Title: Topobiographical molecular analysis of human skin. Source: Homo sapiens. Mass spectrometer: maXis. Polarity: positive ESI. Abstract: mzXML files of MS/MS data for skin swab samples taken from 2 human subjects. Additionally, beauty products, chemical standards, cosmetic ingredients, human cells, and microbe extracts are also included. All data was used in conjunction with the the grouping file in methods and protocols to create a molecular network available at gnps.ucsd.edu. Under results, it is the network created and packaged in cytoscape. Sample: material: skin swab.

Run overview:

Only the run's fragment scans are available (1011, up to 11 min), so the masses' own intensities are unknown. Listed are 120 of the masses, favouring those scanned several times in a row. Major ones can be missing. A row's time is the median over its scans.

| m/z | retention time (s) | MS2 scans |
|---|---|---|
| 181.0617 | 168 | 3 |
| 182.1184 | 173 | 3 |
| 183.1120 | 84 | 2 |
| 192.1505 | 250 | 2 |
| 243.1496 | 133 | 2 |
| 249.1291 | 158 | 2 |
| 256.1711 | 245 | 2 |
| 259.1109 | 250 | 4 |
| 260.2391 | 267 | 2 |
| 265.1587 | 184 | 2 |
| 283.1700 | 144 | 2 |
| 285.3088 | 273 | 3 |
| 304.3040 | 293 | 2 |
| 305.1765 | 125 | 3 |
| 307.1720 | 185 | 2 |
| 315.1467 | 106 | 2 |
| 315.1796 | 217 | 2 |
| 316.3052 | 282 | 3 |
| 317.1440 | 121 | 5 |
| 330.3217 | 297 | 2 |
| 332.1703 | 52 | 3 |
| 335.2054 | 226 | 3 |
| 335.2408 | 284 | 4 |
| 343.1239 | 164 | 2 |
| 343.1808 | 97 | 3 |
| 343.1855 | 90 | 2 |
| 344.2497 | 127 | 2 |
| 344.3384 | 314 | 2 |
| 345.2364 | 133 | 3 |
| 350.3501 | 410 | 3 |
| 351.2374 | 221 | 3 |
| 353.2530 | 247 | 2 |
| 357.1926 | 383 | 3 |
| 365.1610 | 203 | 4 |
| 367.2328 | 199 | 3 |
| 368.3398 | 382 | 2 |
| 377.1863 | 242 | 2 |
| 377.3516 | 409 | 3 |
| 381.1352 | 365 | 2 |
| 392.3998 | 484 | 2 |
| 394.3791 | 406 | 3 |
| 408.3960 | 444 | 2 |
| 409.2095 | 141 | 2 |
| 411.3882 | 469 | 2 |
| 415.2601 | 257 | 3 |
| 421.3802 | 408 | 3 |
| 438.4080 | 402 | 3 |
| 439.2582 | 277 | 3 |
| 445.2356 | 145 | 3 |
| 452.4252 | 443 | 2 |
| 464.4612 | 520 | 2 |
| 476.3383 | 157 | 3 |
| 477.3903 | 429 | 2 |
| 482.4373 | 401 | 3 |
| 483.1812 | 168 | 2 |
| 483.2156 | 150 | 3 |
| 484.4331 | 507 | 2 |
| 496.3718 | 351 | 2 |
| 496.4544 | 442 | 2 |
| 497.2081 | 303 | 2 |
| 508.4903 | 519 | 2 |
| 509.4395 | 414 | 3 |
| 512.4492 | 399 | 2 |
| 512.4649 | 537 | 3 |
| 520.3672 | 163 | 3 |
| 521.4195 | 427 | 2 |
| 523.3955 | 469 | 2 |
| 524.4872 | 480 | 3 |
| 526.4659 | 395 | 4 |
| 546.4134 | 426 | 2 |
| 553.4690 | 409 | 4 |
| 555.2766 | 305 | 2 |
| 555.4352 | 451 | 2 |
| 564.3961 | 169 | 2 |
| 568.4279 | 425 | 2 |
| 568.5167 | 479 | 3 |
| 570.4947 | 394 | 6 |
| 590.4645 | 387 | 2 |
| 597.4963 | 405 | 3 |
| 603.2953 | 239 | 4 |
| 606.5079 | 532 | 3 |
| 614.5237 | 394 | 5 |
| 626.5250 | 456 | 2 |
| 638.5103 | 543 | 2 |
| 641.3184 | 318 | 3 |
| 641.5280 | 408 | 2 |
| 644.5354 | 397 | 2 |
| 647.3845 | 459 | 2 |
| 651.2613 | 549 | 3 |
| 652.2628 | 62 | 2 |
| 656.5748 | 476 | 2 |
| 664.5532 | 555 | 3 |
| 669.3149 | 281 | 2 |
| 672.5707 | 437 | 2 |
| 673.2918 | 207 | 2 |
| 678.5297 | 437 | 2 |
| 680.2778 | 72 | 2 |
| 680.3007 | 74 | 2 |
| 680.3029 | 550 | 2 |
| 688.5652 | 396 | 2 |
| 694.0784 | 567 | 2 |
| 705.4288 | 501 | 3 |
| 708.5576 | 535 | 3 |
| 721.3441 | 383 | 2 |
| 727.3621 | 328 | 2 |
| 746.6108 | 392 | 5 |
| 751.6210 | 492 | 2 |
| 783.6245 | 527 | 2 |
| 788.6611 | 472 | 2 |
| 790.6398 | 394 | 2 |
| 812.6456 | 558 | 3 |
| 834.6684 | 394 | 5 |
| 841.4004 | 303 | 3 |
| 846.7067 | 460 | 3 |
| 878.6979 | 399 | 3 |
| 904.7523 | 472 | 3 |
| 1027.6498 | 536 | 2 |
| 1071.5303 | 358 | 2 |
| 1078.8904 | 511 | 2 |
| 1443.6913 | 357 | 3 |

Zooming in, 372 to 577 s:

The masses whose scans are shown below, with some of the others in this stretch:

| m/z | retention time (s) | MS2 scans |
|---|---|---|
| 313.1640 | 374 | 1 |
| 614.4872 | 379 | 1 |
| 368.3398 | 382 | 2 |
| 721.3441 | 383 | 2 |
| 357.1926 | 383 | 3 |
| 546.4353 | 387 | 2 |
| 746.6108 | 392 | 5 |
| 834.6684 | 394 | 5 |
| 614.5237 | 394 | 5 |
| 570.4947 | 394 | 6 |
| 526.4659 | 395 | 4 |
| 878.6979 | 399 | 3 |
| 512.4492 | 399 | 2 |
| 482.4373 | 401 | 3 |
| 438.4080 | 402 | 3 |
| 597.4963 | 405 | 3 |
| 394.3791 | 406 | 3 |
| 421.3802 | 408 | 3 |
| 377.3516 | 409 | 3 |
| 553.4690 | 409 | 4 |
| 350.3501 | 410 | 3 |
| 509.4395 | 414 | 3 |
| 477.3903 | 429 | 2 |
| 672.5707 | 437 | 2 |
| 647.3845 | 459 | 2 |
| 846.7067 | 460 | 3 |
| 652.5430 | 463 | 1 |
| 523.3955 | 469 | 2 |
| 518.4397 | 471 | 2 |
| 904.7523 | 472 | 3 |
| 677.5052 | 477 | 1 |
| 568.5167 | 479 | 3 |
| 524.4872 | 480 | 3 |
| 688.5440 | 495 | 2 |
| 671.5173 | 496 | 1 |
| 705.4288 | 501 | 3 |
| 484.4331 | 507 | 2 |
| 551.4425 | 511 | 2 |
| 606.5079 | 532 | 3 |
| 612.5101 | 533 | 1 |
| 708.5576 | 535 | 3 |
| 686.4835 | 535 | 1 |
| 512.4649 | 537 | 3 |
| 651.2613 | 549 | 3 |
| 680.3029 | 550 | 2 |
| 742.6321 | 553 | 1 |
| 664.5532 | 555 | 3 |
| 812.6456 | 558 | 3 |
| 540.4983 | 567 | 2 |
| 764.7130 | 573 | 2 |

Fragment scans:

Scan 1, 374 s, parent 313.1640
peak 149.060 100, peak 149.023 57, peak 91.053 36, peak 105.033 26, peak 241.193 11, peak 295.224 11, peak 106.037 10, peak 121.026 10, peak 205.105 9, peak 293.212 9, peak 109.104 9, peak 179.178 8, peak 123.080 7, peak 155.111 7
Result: Ion formula probably C14H26NaO6+. The call may need more than this one scan. Confidence 0.52.
Assigned peaks: 105.033 = C7H5O+; 123.080 = C8H11O+; 149.060 = C9H9O2+; 205.105 = C9H17O5+ (loss of C5H9NaO)

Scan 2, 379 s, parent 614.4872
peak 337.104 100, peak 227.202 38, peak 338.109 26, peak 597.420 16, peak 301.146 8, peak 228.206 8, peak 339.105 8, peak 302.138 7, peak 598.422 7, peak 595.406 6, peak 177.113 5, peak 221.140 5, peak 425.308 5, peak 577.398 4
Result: Ion formula probably C31H68NO10+.

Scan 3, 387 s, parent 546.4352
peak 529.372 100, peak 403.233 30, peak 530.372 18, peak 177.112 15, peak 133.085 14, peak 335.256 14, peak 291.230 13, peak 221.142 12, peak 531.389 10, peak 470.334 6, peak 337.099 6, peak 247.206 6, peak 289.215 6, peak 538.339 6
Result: Ion formula probably C30H60NO7+.

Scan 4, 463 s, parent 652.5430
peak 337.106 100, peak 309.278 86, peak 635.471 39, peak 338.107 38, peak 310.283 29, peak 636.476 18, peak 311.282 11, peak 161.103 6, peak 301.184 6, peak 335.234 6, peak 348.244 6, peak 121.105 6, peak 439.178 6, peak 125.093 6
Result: Ion formula probably C39H74NO6+. This scan alone may not settle the call.

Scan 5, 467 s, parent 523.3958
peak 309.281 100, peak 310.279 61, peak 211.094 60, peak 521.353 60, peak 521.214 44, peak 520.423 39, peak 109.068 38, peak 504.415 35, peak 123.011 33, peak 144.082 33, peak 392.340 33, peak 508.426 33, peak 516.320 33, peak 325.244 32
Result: Ion formula probably C29H56NaO6+. This ion alone may not settle the call.

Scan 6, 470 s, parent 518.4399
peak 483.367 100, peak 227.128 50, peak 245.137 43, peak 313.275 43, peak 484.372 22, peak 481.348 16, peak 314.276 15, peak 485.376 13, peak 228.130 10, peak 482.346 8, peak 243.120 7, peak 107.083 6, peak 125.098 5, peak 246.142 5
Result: Ion formula probably C29H60NO6+. Some main peaks are unassigned, so the spectrum may be mixed.

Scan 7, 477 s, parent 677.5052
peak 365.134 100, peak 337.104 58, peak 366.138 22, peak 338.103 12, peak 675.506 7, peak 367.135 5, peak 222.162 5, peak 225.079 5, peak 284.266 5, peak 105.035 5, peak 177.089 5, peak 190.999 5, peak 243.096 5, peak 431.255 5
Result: Ion formula probably C37H70N2NaO7+.

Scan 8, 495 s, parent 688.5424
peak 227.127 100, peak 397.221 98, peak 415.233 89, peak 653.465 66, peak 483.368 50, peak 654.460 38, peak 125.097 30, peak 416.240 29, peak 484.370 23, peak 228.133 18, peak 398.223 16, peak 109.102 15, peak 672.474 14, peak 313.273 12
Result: Ion formula probably C38H74NO9+. Some main peaks are unassigned, so the spectrum may be mixed.

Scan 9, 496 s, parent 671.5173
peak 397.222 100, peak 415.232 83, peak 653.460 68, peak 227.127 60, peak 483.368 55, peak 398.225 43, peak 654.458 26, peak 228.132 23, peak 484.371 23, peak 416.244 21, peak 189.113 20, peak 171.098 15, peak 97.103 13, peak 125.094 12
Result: Ion formula probably C38H71O9+. Confidence 0.54.
Assigned peaks: 125.094 = C8H13O+; 189.113 = C9H17O4+; 227.127 = C12H19O4+; 415.232 = C21H35O8+; 483.368 = C28H51O6+ (loss of C10H20O3)

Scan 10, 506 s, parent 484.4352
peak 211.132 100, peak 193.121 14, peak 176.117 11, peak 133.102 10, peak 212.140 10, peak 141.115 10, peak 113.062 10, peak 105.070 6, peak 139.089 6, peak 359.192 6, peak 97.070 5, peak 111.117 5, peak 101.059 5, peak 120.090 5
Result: Ion formula probably C29H58NO4+. Confidence 0.63.
Assigned peaks: 101.059 = C5H9O2+; 105.070 = C8H9+; 111.117 = C8H15+; 133.102 = C10H13+; 193.121 = C12H17O2+; 211.132 = C12H19O3+

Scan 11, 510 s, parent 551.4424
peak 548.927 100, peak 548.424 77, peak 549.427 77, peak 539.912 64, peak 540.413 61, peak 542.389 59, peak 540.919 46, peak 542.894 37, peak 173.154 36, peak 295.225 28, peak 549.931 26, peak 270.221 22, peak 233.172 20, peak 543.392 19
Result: Ion formula probably C32H59N2O5+. This ion alone may not settle the call.

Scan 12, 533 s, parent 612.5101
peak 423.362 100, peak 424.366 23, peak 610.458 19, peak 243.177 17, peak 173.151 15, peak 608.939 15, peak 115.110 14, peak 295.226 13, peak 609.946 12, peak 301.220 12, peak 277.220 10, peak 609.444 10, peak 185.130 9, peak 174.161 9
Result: Ion formula probably C40H67O4+. The selected precursor is its M+1 isotope peak. Confidence 0.54.

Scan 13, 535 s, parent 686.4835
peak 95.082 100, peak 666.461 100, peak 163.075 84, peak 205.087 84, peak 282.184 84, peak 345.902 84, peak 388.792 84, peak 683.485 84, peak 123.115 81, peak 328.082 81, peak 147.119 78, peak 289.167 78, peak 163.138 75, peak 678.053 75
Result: Ion formula probably C37H68NO10+.

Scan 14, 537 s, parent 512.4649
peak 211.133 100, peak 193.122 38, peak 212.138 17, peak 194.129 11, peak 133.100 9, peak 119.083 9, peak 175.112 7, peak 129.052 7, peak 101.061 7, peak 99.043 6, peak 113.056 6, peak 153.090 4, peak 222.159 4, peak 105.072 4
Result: Ion formula probably C31H62NO4+. This scan alone may not settle the call. Confidence 0.73.
Assigned peaks: 99.043 = C5H7O2+; 129.052 = C6H9O3+; 133.100 = C10H13+; 153.090 = C9H13O2+; 175.112 = C12H15O+; 193.122 = C12H17O2+; 211.133 = C12H19O3+

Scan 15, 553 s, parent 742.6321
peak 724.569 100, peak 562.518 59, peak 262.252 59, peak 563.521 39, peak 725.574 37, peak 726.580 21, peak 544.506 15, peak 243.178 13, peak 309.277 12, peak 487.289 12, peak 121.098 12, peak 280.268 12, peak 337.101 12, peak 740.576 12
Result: Ion formula probably C47H84NO5+.

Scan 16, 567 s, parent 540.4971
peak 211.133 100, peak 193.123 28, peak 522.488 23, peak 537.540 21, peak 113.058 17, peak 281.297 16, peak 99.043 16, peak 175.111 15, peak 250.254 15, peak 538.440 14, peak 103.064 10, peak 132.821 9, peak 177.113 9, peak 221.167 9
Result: Ion formula probably C33H66NO4+. Confidence 0.57.
Assigned peaks: 99.043 = C5H7O2+; 113.058 = C6H9O2+; 175.111 = C12H15O+; 193.123 = C12H17O2+; 211.133 = C12H19O3+; 250.254 = C17H32N+; 522.488 = C33H64NO3+ (loss of H2O)

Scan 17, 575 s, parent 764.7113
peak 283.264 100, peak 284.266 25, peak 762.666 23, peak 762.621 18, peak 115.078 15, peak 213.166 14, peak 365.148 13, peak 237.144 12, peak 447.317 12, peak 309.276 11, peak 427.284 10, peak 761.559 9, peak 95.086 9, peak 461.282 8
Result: Ion formula probably C48H94NO5+.

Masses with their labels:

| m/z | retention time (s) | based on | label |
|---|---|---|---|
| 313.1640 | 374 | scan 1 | tentatively C14H26NaO6+ |
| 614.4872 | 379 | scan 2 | tentatively C31H68NO10+, in a PEG-type series, so probably a contaminant |
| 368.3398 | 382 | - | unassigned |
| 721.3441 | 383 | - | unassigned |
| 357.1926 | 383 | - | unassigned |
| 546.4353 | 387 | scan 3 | tentatively C30H60NO7+, in a PEG-type series, so probably a contaminant |
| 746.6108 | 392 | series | probably an ethoxylated polymer, in a series 44.026 Da apart in neutral mass |
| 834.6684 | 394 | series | probably an ethoxylated polymer, in a series 44.026 Da apart in neutral mass |
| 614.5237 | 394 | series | probably an ethoxylated polymer, in a series 44.026 Da apart in neutral mass |
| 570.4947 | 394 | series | probably an ethoxylated polymer, in a series 44.026 Da apart in neutral mass |
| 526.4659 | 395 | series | probably an ethoxylated polymer, in a series 44.026 Da apart in neutral mass |
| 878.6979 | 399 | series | probably an ethoxylated polymer, in a series 44.026 Da apart in neutral mass |
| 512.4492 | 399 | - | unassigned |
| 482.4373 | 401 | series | probably an ethoxylated polymer, in a series 44.026 Da apart in neutral mass |
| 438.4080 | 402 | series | probably an ethoxylated polymer, in a series 44.026 Da apart in neutral mass |
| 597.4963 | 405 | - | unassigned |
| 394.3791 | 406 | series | probably an ethoxylated polymer, in a series 44.026 Da apart in neutral mass |
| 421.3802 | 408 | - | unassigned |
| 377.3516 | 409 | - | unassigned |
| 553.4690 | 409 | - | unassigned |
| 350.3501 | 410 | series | probably an ethoxylated polymer, in a series 44.026 Da apart in neutral mass |
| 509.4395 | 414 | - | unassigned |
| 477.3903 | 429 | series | probably an ethoxylated polymer, in a series 44.026 Da apart in neutral mass |
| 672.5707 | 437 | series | probably an ethoxylated polymer, in a series 44.026 Da apart in neutral mass |
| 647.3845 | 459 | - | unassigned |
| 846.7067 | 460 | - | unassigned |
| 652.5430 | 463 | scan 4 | tentatively C39H74NO6+, in a PEG-type series, so probably a contaminant |
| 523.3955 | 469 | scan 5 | tentatively C29H56NaO6+ |
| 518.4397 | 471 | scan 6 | tentatively C29H60NO6+ (the spectrum may be mixed) |
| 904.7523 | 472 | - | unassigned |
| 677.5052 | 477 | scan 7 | tentatively C37H70N2NaO7+ |
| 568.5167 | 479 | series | probably an ethoxylated polymer, in a series 44.026 Da apart in neutral mass |
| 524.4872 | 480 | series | probably an ethoxylated polymer, in a series 44.026 Da apart in neutral mass |
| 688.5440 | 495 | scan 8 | tentatively C38H74NO9+ (the spectrum may be mixed) |
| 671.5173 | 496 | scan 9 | tentatively C38H71O9+ |
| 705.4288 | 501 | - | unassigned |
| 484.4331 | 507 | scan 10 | tentatively C29H58NO4+ |
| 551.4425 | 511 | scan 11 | tentatively C32H59N2O5+ |
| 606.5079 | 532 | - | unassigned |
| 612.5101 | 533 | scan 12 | perhaps an isotope peak of C40H67O4+ |
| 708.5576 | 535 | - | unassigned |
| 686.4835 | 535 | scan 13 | tentatively C37H68NO10+ |
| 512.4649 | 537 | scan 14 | tentatively C31H62NO4+ |
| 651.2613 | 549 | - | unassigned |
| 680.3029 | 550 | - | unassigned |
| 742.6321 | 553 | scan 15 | tentatively C47H84NO5+ |
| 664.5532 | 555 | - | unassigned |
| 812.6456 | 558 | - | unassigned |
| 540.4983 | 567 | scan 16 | tentatively C33H66NO4+ |
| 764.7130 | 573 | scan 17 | tentatively C48H94NO5+ |